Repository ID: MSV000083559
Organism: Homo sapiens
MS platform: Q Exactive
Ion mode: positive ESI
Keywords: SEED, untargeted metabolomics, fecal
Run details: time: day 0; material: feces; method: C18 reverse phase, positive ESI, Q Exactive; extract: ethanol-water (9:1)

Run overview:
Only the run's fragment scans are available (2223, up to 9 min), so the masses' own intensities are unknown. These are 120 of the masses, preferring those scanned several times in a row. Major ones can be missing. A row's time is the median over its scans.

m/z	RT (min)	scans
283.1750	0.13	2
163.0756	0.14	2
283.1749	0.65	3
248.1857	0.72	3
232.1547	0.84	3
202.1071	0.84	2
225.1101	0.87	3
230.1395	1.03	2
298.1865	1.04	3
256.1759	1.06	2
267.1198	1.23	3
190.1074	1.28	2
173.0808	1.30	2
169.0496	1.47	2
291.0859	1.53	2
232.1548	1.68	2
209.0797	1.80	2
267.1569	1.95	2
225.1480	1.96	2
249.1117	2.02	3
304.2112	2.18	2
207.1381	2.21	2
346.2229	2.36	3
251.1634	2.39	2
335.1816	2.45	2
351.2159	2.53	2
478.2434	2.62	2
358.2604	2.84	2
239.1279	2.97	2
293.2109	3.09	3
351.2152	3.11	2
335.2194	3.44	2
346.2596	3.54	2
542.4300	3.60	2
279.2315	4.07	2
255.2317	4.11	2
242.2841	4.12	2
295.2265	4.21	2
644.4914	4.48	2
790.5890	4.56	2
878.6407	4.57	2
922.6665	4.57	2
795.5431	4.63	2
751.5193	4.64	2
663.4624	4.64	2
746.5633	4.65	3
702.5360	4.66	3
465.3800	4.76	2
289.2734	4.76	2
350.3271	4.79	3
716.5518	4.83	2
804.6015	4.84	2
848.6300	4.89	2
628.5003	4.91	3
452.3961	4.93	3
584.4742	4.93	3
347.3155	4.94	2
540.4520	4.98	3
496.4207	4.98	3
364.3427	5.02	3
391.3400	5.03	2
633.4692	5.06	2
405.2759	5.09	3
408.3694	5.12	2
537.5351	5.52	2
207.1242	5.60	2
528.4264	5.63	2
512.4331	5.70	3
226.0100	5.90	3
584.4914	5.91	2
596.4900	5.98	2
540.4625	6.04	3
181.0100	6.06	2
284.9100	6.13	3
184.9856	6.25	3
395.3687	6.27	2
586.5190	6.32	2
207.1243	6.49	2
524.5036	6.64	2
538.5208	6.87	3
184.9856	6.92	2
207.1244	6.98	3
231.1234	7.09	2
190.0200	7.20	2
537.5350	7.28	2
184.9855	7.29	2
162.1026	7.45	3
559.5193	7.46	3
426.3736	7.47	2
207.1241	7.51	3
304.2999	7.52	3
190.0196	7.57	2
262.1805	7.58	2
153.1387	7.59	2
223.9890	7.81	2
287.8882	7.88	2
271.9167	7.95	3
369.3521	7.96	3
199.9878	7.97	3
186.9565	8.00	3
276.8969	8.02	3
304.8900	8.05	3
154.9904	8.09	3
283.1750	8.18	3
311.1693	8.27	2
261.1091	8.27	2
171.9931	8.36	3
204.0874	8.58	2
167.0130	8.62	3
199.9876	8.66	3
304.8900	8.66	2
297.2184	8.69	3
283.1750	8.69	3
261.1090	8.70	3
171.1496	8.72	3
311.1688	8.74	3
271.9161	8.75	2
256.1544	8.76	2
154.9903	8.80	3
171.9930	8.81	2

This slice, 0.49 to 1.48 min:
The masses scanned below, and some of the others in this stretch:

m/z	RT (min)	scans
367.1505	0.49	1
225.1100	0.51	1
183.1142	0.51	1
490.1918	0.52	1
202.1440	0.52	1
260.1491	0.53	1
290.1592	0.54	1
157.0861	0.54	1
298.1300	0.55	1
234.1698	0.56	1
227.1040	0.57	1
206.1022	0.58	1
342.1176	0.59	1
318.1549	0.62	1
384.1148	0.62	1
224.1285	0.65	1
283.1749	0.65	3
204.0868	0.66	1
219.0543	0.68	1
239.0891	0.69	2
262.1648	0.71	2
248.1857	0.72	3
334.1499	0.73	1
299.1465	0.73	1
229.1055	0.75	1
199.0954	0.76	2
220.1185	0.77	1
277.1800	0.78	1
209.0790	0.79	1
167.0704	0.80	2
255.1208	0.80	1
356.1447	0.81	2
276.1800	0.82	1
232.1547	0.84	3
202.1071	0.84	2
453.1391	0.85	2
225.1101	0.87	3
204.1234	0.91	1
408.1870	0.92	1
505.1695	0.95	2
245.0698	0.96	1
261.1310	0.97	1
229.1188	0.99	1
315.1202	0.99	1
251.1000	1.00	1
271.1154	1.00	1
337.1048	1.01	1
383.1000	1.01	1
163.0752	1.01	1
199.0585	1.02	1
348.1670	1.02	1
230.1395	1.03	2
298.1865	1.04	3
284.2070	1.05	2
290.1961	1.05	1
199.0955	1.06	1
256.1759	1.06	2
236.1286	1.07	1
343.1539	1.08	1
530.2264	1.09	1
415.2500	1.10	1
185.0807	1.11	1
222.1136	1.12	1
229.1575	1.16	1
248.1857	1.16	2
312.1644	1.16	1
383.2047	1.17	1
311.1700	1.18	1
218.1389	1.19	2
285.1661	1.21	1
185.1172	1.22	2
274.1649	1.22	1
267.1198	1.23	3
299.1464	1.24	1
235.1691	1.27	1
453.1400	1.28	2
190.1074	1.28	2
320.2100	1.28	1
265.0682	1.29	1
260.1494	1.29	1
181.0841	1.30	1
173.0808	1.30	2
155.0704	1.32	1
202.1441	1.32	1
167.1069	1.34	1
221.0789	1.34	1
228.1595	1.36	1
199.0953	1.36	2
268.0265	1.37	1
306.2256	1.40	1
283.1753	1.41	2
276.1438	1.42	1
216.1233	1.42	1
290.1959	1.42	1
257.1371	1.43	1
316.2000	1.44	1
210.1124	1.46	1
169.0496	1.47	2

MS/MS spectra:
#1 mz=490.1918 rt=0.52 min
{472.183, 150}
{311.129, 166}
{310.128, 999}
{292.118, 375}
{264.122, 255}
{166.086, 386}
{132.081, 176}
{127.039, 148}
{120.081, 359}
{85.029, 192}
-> Ion C21H32NO12+, likely [M+H]+ of C21H31NO12; structure open. Likely class: Carboxylic acids and derivatives.
Chance of each structure for C21H31NO12 [M+H]+: O=C(O)C(Cc1ccccc1)NCC1(O)OCC(O)C(OC2OC(CO)C(O)C(O)C2O)C1O 24%; O=C(O)C(Cc1ccccc1)NCC1(O)OC(CO)C(OC2OC(CO)C(O)C(O)C2O)C1O (in silico) 6%; none of these 70%
Assigned peaks: m/z 85.029 C4H5O2+; m/z 120.081 C8H10N+; m/z 127.039 C6H7O3+; m/z 132.081 C9H10N+; m/z 166.086 C9H12NO2+; m/z 264.122 C14H18NO4+; m/z 292.118 C15H18NO5+ loss of C6H14O7; m/z 310.128 C15H20NO6+ loss of C6H12O6; m/z 472.183 C21H30NO11+ loss of H2O

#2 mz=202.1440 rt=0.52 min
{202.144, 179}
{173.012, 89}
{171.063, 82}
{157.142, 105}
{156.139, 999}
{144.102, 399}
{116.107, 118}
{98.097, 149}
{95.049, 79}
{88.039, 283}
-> Ion C10H20NO3+, likely [M+H]+ of C10H19NO3; structure open. Likely class: Carboxylic acids and derivatives.
Chance of each structure for C10H19NO3 [M+H]+: CC(=O)CCNC(CC(C)C)C(=O)O (in silico) 19%; N-(5-Methyl-3-oxohexyl)alanine, CC(C)CC(=O)CCNC(C)C(=O)O 4%; none of these 77%
Assigned peaks: m/z 88.039 C3H6NO2+ loss of C7H14O; m/z 95.049 C6H7O+; m/z 98.097 C6H12N+ loss of C4H8O3; m/z 116.107 C6H14NO+ loss of C4H6O2; m/z 144.102 C7H14NO2+ loss of C3H6O; m/z 156.139 C9H18NO+ loss of CH2O2; m/z 202.144 C10H20NO3+ (precursor)

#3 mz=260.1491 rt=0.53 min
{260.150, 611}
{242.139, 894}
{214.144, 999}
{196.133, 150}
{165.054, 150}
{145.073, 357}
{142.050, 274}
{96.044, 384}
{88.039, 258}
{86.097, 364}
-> Ion formula C12H22NO5+; adduct and structure open. Likely class: Carboxylic acids and derivatives.
Assigned peaks: m/z 86.097 C5H12N+ loss of C7H10O5; m/z 88.039 C3H6NO2+ loss of C9H16O3; m/z 96.044 C5H6NO+ loss of C7H16O4; m/z 142.050 C6H8NO3+ loss of C6H14O2; m/z 165.054 C9H9O3+; m/z 196.133 C11H18NO2+ loss of CH2O2 + H2O; m/z 214.144 C11H20NO3+ loss of CH2O2; m/z 242.139 C12H20NO4+ loss of H2O; m/z 260.150 C12H22NO5+ (precursor)

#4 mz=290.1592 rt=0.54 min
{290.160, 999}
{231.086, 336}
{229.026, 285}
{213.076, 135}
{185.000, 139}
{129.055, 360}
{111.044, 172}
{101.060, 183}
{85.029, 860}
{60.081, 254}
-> Level 3: CAR 6:1;O2 | C13H23NO6 | [M+H]+. The places of the oxygens and of any double bond are not determined.
Assigned peaks: m/z 60.081 C3H10N+; m/z 85.029 C4H5O2+; m/z 101.060 C5H9O2+ loss of C8H15NO4; m/z 111.044 C6H7O2+ loss of C7H17NO4; m/z 129.055 C6H9O3+ loss of C7H15NO3; m/z 213.076 C10H13O5+; m/z 231.086 C10H15O6+ loss of C3H9N; m/z 290.160 C13H24NO6+ (precursor)

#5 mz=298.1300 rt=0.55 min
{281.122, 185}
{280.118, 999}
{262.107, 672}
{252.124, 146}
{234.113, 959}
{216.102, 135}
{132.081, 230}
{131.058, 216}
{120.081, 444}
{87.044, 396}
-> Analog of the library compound (O=CC(NC(Cc1ccccc1)C(=O)O)C(O)C(O)C(O)CO); mass difference -30.0106, -CH2O. Ion C14H20NO6+, neutral C14H19NO6. The formula is firmer than the structure.
Assigned peaks: m/z 87.044 C4H7O2+; m/z 120.081 C8H10N+ loss of C6H10O6; m/z 132.081 C9H10N+ loss of C5H10O6; m/z 216.102 C13H14NO2+; m/z 234.113 C13H16NO3+ loss of CH2O2 + H2O; m/z 252.124 C13H18NO4+ loss of CH2O2; m/z 262.107 C14H16NO4+ loss of 2 H2O; m/z 280.118 C14H18NO5+ loss of H2O

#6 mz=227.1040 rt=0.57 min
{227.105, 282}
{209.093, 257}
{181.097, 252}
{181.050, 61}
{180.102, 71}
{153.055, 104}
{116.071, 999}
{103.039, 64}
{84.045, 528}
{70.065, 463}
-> [M+H]+ of C10H14N2O4. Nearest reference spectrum PyroGlu-Pro, O=C1CCC(C(=O)N2CCCC2C(=O)O)N1; the fit is partial, so an isomer is as likely. Belongs to Organic acids and derivatives / Carboxylic acids and derivatives.
Assigned peaks: m/z 70.065 C4H8N+ loss of C6H7NO4; m/z 84.045 C4H6NO+ loss of C6H9NO3; m/z 116.071 C5H10NO2+ loss of C5H5NO2; m/z 181.097 C9H13N2O2+ loss of CH2O2; m/z 209.093 C10H13N2O3+ loss of H2O; m/z 227.105 C10H15N2O4+ (precursor)

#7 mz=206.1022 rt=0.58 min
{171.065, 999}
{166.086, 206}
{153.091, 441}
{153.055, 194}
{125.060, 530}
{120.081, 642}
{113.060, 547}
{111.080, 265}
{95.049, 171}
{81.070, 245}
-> Ion C8H16NO5+, likely [M+NH4]+ of C8H12O5; structure open.
Assigned peaks: m/z 81.070 C6H9+ loss of C2H7NO5; m/z 95.049 C6H7O+; m/z 111.080 C7H11O+ loss of CH5NO4; m/z 113.060 C6H9O2+ loss of C2H7NO3; m/z 125.060 C7H9O2+; m/z 153.055 C8H9O3+ loss of 2 H2O + NH3; m/z 171.065 C8H11O4+ loss of H2O + NH3

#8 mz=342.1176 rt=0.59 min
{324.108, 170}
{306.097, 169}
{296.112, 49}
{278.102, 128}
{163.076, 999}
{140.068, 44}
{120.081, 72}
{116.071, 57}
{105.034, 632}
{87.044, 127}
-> Tentative composition C13H21NNaO8+. Another ion of the same compound would help confirm this.
Assigned peaks: m/z 87.044 C4H7O2+; m/z 105.034 C7H5O+; m/z 116.071 C5H10NO2+; m/z 120.081 C8H10N+; m/z 140.068 C5H11NNaO2+; m/z 163.076 C10H11O2+; m/z 278.102 C12H17NNaO5+ loss of CH2O2 + H2O; m/z 296.112 C12H19NNaO6+ loss of CH2O2

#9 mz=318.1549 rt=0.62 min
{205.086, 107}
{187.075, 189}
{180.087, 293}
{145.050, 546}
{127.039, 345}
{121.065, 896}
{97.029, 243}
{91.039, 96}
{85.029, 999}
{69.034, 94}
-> Ion formula C14H24NO7+; adduct and structure open. Likely class: Organooxygen compounds.
Assigned peaks: m/z 69.034 C4H5O+; m/z 85.029 C4H5O2+; m/z 91.039 C3H7O3+; m/z 97.029 C5H5O2+; m/z 121.065 C8H9O+ loss of C6H15NO6; m/z 127.039 C6H7O3+ loss of C8H17NO4; m/z 145.050 C6H9O4+ loss of C8H15NO3; m/z 180.087 C6H14NO5+ loss of C8H10O2; m/z 187.075 C12H11O2+; m/z 205.086 C12H13O3+

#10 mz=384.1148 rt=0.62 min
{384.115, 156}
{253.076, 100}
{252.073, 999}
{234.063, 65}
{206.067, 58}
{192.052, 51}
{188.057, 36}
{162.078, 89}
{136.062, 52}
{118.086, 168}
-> Level 2: S-N6-succinyladenosine | C14H17N5O8 | [M+H]+ | O=C(O)CC(Nc1ncnc2c1ncn2C1OC(CO)C(O)C1O)C(=O)O. Belongs to Nucleosides, nucleotides, and analogues / Purine nucleosides.
Assigned peaks: m/z 136.062 C5H6N5+ protonated adenine; m/z 162.078 C7H8N5+; m/z 234.063 C9H8N5O3+ loss of C5H10O5; m/z 252.073 C9H10N5O4+ (piece *n1cnc2c(NC(CC(=O)O)C(=O)O)ncnc21); m/z 384.115 C14H18N5O8+ (precursor)

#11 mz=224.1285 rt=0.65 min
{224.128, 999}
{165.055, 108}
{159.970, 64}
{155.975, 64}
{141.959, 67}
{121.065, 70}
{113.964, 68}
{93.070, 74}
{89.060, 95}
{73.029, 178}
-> Ion formula C12H18NO3+; adduct and structure open.
Assigned peaks: m/z 73.029 C3H5O2+ loss of C9H13NO; m/z 93.070 C7H9+ loss of C5H9NO3; m/z 121.065 C8H9O+ loss of C4H9NO2; m/z 165.055 C9H9O3+ loss of C3H9N; m/z 224.128 C12H18NO3+ (precursor)

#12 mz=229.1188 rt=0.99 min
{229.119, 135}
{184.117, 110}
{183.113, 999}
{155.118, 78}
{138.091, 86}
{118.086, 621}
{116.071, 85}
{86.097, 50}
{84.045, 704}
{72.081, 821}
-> Ion formula C10H17N2O4+; adduct and structure open. Likely class: Carboxylic acids and derivatives.
Assigned peaks: m/z 72.081 C4H10N+ loss of C6H7NO4; m/z 84.045 C4H6NO+ loss of C6H11NO3; m/z 86.097 C5H12N+ loss of C5H5NO4; m/z 116.071 C5H10NO2+ loss of C5H7NO2; m/z 118.086 C5H12NO2+ loss of C5H5NO2; m/z 138.091 C8H12NO+ loss of C2H5NO3; m/z 155.118 C8H15N2O+ loss of C2H2O3; m/z 183.113 C9H15N2O2+ loss of CH2O2; m/z 229.119 C10H17N2O4+ (precursor)

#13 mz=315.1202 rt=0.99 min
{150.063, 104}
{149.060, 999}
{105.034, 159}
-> Tentatively Diethylene glycol dibenzoate, O=C(OCCOCCOC(=O)c1ccccc1)c1ccccc1 (C18H18O5, [M+H]+). A better scan would help confirm this.
Chance of each structure for C18H18O5 [M+H]+: Diethylene glycol dibenzoate, O=C(OCCOCCOC(=O)c1ccccc1)c1ccccc1 67%; none of these 33%
Assigned peaks: m/z 105.034 C7H5O+; m/z 149.060 C9H9O2+ loss of C9H10O3

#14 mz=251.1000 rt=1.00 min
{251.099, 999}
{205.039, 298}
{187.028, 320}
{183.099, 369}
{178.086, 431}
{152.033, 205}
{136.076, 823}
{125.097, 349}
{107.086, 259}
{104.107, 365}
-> Ion C10H16N2NaO4+, likely [M+Na]+ of C10H16N2O4; structure open. Likely class: Carboxylic acids and derivatives. Another ion of the same compound would help confirm this.
Assigned peaks: m/z 104.107 C5H14NO+ loss of C5H2NNaO3; m/z 107.086 C8H11+ loss of C2H5N2NaO4; m/z 125.097 C8H13O+ loss of C2H3N2NaO3; m/z 136.076 C8H10NO+ loss of C2H6NNaO3; m/z 152.033 C5H7NNaO3+ loss of C5H9NO; m/z 178.086 C10H12NO2+; m/z 183.099 C8H16NaO3+ loss of C2N2O; m/z 251.099 C10H16N2NaO4+ (precursor)

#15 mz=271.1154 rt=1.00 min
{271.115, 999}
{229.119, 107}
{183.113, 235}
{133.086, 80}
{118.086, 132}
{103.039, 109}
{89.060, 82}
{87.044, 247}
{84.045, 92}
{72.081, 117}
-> Tentative composition C11H20NaO6+. A better scan would help confirm this.

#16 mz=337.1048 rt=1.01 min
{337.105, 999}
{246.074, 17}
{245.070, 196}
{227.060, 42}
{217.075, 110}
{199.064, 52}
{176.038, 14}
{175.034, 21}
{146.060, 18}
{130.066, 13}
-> Tentative composition C18H18NaO5+. A better scan would help confirm this.

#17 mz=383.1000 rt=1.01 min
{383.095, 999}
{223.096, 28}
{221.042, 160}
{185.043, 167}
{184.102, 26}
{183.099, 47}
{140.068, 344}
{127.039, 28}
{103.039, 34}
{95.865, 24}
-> Fragments with one fitting formula: 103.039 C4H7O3+.

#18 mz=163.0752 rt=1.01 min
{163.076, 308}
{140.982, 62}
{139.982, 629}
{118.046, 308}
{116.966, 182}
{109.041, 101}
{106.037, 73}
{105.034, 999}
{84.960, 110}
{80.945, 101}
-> Ion formula C10H11O2+; adduct and structure open.

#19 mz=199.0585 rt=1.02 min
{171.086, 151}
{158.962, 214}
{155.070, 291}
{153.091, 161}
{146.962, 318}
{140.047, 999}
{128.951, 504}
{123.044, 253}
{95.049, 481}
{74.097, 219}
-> Ion C9H11O5+, likely [M+H]+ of C9H10O5; structure open.
Chance of each structure for C9H10O5 [M+H]+: Syringic acid, COc1cc(C(=O)O)cc(OC)c1O 22%; 3-Hydroxy-4,5-dimethoxybenzoic acid, COc1cc(C(=O)O)cc(O)c1OC 11%; none of these 67%
Assigned peaks: m/z 95.049 C6H7O+ loss of C3H4O4; m/z 123.044 C7H7O2+ loss of C2H4O3; m/z 140.047 C7H8O3+•; m/z 155.070 C8H11O3+ loss of CO2

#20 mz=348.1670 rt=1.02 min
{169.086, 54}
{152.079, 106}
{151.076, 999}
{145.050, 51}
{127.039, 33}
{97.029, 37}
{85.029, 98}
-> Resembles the [M+NH4]+ spectrum of 3-[4-[(2S,3R,4S,5S,6R)-3,4,5-trihydroxy-6-(hydroxymethyl)oxan-2-yl]oxyphenyl]prop-2-enoic acid (O=C(O)C=Cc1ccc(OC2OC(CO)C(O)C(O)C2O)cc1, m/z 344.1340); the precursor differs by +H4. That gives C15H22O8 ([M+NH4]+). Probably four more hydrogens; the site is not known. Treat the relationship as a lead only.
Assigned peaks: m/z 85.029 C4H5O2+; m/z 97.029 C5H5O2+; m/z 127.039 C6H7O3+; m/z 145.050 C6H9O4+; m/z 151.076 C9H11O2+ loss of C6H15NO6; m/z 169.086 C9H13O3+ loss of C6H13NO5

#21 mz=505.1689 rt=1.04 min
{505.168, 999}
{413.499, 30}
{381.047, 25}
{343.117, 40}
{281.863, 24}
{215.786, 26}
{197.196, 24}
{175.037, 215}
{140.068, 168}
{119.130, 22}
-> Tentative composition C23H30NaO11+. A better scan would help confirm this.

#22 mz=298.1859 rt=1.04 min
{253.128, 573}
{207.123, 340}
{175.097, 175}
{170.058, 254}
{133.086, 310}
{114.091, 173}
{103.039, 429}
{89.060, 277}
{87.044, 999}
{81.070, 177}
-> Ion C12H28NO7+, likely [M+NH4]+ of C12H24O7; structure open. A better scan would help confirm this.
Assigned peaks: m/z 81.070 C6H9+; m/z 87.044 C4H7O2+; m/z 89.060 C4H9O2+; m/z 103.039 C4H7O3+; m/z 133.086 C6H13O3+ loss of C6H15NO4; m/z 207.123 C9H19O5+ loss of C3H9NO2; m/z 253.128 C10H21O7+ loss of C2H7N

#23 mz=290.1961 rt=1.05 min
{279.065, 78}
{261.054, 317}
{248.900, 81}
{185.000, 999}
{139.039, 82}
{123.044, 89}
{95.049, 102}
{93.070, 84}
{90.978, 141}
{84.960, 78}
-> Ion formula C14H28NO5+; adduct and structure open. A better scan would help confirm this. Some main peaks are unassigned, so the spectrum may be mixed.

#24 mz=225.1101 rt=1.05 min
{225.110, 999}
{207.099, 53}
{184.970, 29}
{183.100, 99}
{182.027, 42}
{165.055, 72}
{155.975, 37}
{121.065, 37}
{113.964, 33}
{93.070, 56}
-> Ion C10H18NaO4+, likely [M+Na]+ of C10H18O4; structure open. A better scan would help confirm this.
Chance of each structure for C10H18O4 [M+Na]+: Sebacic acid, O=C(O)CCCCCCCCC(=O)O 10%; none of these 90%
Assigned peaks: m/z 93.070 C7H9+; m/z 121.065 C8H9O+; m/z 183.100 C8H16NaO3+ loss of C2H2O; m/z 207.099 C10H16NaO3+ loss of H2O; m/z 225.110 C10H18NaO4+ (precursor)

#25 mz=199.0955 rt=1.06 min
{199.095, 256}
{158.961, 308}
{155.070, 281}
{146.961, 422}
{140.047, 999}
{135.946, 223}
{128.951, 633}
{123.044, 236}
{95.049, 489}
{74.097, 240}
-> Ion C10H15O4+, likely [M+H]+ of C10H14O4; structure open. A better scan would help confirm this.
Assigned peaks: m/z 95.049 C6H7O+ loss of C4H8O3; m/z 123.044 C7H7O2+ loss of C3H8O2; m/z 140.047 C7H8O3+•; m/z 155.070 C8H11O3+ loss of C2H4O; m/z 199.095 C10H15O4+ (precursor)

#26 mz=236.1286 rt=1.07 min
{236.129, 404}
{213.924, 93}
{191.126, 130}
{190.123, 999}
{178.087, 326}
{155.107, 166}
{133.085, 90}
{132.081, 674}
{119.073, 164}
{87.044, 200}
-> [M+H]+ of C13H17NO3, probably 2-(3-oxobutylamino)-3-phenylpropanoic acid, CC(=O)CCNC(Cc1ccccc1)C(=O)O. Likely class: Carboxylic acids and derivatives.
Chance of each structure for C13H17NO3 [M+H]+: 2-(3-oxobutylamino)-3-phenylpropanoic acid, CC(=O)CCNC(Cc1ccccc1)C(=O)O 71%; 2-amino-3-[4-(3-oxobutyl)phenyl]propanoic acid, CC(=O)CCc1ccc(CC(N)C(=O)O)cc1 4%; none of these 25%
Assigned peaks: m/z 87.044 C4H7O2+ loss of C9H11NO; m/z 119.073 C8H9N+•; m/z 132.081 C9H10N+ loss of C4H8O3; m/z 155.107 C9H15O2+ loss of C4H3NO; m/z 178.087 C10H12NO2+ (piece *CNC(Cc1ccccc1)C(=O)O); m/z 190.123 C12H16NO+ loss of CH2O2; m/z 236.129 C13H18NO3+ (precursor)

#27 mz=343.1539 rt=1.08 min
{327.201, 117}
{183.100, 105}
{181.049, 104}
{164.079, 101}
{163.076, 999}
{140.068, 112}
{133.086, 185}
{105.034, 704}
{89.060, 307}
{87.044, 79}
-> Tentatively Di(propylene glycol) dibenzoate, CC(COCC(C)OC(=O)c1ccccc1)OC(=O)c1ccccc1 (C20H22O5, [M+H]+). Likely class: Benzene and substituted derivatives.
Chance of each structure for C20H22O5 [M+H]+: Di(propylene glycol) dibenzoate, CC(COCC(C)OC(=O)c1ccccc1)OC(=O)c1ccccc1 58%; 2-(2-benzoyloxypropoxy)propyl benzoate, CC(COC(=O)c1ccccc1)OCC(C)OC(=O)c1ccccc1 11%; 3-(3-benzoyloxypropoxy)propyl benzoate, O=C(OCCCOCCCOC(=O)c1ccccc1)c1ccccc1 10%; 2-(1-benzoyloxypropan-2-yloxy)propyl benzoate, CC(COC(=O)c1ccccc1)OC(C)COC(=O)c1ccccc1 9%; none of these 12%
Assigned peaks: m/z 87.044 C4H7O2+; m/z 105.034 C7H5O+; m/z 163.076 C10H11O2+ loss of C10H12O3; m/z 181.049 C9H9O4+ loss of C11H14O

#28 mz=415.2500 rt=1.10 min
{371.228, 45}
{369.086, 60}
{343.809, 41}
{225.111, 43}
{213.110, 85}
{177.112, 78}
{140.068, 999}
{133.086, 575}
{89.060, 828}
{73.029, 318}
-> Fragments with one fitting formula: 89.060 C4H9O2+, 73.029 C3H5O2+.

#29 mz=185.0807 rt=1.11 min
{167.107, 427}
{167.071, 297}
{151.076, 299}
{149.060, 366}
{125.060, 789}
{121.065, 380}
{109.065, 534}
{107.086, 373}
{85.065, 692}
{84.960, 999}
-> Ion C9H13O4+, likely [M+H]+ of C9H12O4; structure open.
Assigned peaks: m/z 85.065 C5H9O+ loss of C4H4O3; m/z 107.086 C8H11+ loss of CH2O4; m/z 109.065 C7H9O+ loss of C2H4O3; m/z 121.065 C8H9O+ loss of CH2O2 + H2O; m/z 125.060 C7H9O2+ loss of C2H4O2; m/z 149.060 C9H9O2+ loss of 2 H2O; m/z 167.071 C9H11O3+ loss of H2O

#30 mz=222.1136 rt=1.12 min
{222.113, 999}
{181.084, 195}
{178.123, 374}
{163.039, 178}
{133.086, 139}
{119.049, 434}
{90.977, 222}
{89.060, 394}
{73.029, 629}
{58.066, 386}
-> Tentative composition C12H16NO3+.
Assigned peaks: m/z 58.066 C3H8N+ loss of C9H8O3; m/z 73.029 C3H5O2+ loss of C9H11NO; m/z 119.049 C8H7O+ loss of C4H9NO2; m/z 163.039 C9H7O3+ loss of C3H9N; m/z 178.123 C11H16NO+ loss of CO2; m/z 222.113 C12H16NO3+ (precursor)

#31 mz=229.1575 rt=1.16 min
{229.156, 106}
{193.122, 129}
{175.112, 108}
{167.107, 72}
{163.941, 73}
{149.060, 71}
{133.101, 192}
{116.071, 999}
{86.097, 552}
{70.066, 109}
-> Ion C11H21N2O3+, likely [M+H]+ of C11H20N2O3; structure open. Likely class: Carboxylic acids and derivatives.
Assigned peaks: m/z 70.066 C4H8N+ loss of C7H13NO3; m/z 86.097 C5H12N+ loss of C6H9NO3; m/z 116.071 C5H10NO2+ loss of C6H11NO; m/z 133.101 C10H13+; m/z 167.107 C10H15O2+ loss of CH6N2O; m/z 229.156 C11H21N2O3+ (precursor)

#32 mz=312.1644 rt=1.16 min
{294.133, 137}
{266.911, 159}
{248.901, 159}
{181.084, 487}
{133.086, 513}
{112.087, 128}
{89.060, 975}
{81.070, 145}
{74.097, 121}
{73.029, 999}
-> Fragments with one fitting formula: 89.060 C4H9O2+, 81.070 C6H9+, 74.097 C4H12N+, 73.029 C3H5O2+. Formula candidates: C12H26NO8+ 0.22.

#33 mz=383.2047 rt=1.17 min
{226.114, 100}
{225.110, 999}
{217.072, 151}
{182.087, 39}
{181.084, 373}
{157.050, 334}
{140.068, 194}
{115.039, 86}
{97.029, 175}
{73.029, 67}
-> Fragments with one fitting formula: 115.039 C5H7O3+, 73.029 C3H5O2+.

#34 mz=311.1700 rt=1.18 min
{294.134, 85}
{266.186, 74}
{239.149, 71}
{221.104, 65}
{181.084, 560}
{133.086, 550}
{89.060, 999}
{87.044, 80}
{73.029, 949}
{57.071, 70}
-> [M+H]+ of C13H26O8; a weak lead is O=COCCOCCOCCOCCOCCOCCO or something close to it. Likely class: Carboxylic acids and derivatives.
Chance of each structure for C13H26O8 [M+H]+: O=COCCOCCOCCOCCOCCOCCO 40%; O=C(O)CCOCCOCCOCCOCCOCCO 3%; none of these 57%
Assigned peaks: m/z 57.071 C4H9+; m/z 73.029 C3H5O2+; m/z 87.044 C4H7O2+; m/z 89.060 C4H9O2+; m/z 133.086 C6H13O3+ loss of C7H14O5; m/z 221.104 C9H17O6+ loss of C4H10O2; m/z 239.149 C10H23O6+ loss of C3H4O2

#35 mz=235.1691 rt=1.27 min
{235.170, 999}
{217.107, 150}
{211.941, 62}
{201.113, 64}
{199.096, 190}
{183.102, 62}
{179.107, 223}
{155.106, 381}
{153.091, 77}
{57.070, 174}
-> Ion C15H23O2+, likely [M+H]+ of C15H22O2; structure open.
Chance of each structure for C15H22O2 [M+H]+: 3,5-Di-tert-butylsalicylaldehyde, CC(C)(C)c1cc(C=O)c(O)c(C(C)(C)C)c1 21%; 3,5-Ditert-butyl-4-hydroxybenzaldehyde, CC(C)(C)c1cc(C=O)cc(C(C)(C)C)c1O 18%; none of these 61%
Assigned peaks: m/z 57.070 C4H9+ loss of C11H14O2; m/z 153.091 C9H13O2+ loss of C6H10; m/z 155.106 C9H15O2+ loss of C6H8; m/z 179.107 C11H15O2+ loss of C4H8; m/z 235.170 C15H23O2+ (precursor)

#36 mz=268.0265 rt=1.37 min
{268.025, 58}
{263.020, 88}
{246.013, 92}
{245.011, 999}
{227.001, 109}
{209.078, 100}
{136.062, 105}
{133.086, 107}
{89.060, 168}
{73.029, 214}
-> Fragments with one fitting formula: 73.029 C3H5O2+.

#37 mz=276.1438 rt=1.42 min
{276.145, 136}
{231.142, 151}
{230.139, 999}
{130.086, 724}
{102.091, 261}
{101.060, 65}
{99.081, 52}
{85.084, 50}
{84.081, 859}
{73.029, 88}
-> Ion C12H22NO6+, likely [M+H]+ of C12H21NO6; structure open. Likely class: Carboxylic acids and derivatives.
Assigned peaks: m/z 73.029 C3H5O2+; m/z 84.081 C5H10N+ loss of C7H12O6; m/z 99.081 C6H11O+ loss of C6H11NO5; m/z 101.060 C5H9O2+ loss of C7H13NO4; m/z 102.091 C5H12NO+ loss of C7H10O5; m/z 130.086 C6H12NO2+ loss of C6H10O4; m/z 230.139 C11H20NO4+ loss of CH2O2; m/z 276.145 C12H22NO6+ (precursor)

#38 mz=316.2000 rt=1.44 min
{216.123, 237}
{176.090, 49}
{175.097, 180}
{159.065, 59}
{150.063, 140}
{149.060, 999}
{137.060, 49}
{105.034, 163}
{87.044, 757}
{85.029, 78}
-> Fragments with one fitting formula: 87.044 C4H7O2+, 85.029 C4H5O2+.

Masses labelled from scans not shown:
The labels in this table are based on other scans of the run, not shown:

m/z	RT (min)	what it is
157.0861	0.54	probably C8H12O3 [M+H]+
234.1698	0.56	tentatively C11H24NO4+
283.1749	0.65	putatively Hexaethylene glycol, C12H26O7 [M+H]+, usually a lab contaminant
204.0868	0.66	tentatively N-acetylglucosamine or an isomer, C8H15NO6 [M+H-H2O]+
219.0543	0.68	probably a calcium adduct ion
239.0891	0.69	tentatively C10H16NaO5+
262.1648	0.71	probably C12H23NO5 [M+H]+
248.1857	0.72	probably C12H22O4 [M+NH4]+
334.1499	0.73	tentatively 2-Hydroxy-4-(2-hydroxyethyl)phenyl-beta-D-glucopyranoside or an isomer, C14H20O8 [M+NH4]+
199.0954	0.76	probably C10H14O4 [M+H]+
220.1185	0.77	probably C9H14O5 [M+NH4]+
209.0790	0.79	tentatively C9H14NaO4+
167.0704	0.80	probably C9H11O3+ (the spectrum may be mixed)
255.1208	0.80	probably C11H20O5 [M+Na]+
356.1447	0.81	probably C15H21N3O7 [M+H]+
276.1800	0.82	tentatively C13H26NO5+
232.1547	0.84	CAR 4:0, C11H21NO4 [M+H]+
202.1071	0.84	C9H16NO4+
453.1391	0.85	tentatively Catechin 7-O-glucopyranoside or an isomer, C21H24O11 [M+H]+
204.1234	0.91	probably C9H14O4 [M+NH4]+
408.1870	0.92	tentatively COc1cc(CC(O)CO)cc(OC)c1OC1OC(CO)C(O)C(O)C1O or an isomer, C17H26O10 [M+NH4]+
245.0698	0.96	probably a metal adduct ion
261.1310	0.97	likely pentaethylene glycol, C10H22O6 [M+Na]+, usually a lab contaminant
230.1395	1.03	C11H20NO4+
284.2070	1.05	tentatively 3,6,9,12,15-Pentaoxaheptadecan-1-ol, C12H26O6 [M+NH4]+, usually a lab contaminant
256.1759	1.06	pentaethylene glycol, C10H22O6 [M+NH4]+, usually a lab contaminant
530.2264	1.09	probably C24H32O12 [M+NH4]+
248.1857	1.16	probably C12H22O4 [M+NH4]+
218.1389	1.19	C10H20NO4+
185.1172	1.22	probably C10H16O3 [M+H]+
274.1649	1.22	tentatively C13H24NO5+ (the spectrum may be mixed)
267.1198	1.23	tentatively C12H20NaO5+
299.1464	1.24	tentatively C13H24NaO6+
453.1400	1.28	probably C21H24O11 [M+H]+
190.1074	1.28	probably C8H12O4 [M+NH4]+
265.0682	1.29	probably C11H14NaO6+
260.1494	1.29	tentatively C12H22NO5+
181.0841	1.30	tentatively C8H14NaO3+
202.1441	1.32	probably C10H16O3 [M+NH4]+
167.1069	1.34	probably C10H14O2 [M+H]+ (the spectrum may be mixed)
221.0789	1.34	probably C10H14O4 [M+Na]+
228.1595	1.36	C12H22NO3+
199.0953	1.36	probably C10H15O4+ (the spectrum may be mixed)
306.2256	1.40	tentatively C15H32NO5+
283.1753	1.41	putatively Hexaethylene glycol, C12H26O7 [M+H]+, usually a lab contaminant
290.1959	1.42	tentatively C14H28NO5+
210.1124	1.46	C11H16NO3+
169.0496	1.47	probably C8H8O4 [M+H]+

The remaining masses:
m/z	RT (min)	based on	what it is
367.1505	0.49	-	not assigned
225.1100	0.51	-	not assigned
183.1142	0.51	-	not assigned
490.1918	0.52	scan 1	probably C21H31NO12 [M+H]+
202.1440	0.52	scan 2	probably C10H19NO3 [M+H]+
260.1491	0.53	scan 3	C12H22NO5+
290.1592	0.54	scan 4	CAR 6:1;O2, C13H23NO6 [M+H]+
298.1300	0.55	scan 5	C14H20NO6+
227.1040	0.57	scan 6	tentatively PyroGlu-Pro or an isomer, C10H14N2O4 [M+H]+
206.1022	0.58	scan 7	probably C8H12O5 [M+NH4]+
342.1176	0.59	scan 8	tentatively C13H21NNaO8+
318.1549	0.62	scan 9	C14H24NO7+
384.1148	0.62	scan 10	putatively S-N6-succinyladenosine, C14H17N5O8 [M+H]+
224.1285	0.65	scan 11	C12H18NO3+
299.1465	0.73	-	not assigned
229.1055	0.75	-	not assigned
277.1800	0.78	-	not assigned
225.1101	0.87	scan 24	probably C10H18O4 [M+Na]+
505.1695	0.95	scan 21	tentatively C23H30NaO11+
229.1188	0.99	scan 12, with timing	probably [M+H]+ of the molecule that gives 251.1000 (C10H16N2O4)
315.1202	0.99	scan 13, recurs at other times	tentatively Diethylene glycol dibenzoate, C18H18O5 [M+H]+, usually a lab contaminant (perhaps background, or a peak's tail)
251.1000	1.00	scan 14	probably C10H16N2O4 [M+Na]+
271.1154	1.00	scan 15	tentatively C11H20NaO6+
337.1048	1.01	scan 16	tentatively C18H18NaO5+
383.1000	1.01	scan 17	not assigned
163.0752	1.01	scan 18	probably C10H11O2+
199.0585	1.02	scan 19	probably C9H10O5 [M+H]+
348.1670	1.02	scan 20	probably C15H22O8 [M+NH4]+
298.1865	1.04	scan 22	probably C12H24O7 [M+NH4]+
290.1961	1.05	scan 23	probably C14H28NO5+ (the spectrum may be mixed)
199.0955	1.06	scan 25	probably C10H14O4 [M+H]+
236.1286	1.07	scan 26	likely 2-(3-oxobutylamino)-3-phenylpropanoic acid, C13H17NO3 [M+H]+
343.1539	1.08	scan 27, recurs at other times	tentatively Di(propylene glycol) dibenzoate, C20H22O5 [M+H]+, usually a lab contaminant (perhaps background, or a peak's tail)
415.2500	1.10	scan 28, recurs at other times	not assigned (perhaps background, or a peak's tail)
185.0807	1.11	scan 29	probably C9H12O4 [M+H]+
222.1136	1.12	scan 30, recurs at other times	tentatively C12H16NO3+ (perhaps background, or a peak's tail)
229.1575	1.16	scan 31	probably C11H20N2O3 [M+H]+
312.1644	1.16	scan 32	not assigned
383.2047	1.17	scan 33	not assigned
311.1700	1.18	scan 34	tentatively O=COCCOCCOCCOCCOCCOCCO or an isomer, C13H26O8 [M+H]+, usually a lab contaminant
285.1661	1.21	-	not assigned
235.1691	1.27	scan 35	probably C15H22O2 [M+H]+
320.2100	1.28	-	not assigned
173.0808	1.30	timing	probably [M+H]+ of the molecule that gives 190.1074 (C8H12O4)
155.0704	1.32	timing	probably [M+H-H2O]+ of the molecule that gives 190.1074 (C8H12O4)
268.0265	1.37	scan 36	not assigned
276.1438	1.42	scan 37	probably C12H21NO6 [M+H]+
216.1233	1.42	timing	probably [M+NH4]+ of the molecule that gives 221.0789 (C10H14O4)
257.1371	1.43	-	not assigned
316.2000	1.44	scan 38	not assigned

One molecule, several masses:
- At 1.00 min, 2 masses probably come from one molecule, C10H16N2O4: 251.1000 [M+Na]+ and 229.1188 [M+H]+.
- At 1.28 min, 3 masses probably come from one molecule, C8H12O4: 190.1074 [M+NH4]+, 173.0808 [M+H]+ and 155.0704 [M+H-H2O]+.
- At 1.34 min, 2 masses probably come from one molecule, C10H14O4: 221.0789 [M+Na]+ and 216.1233 [M+NH4]+.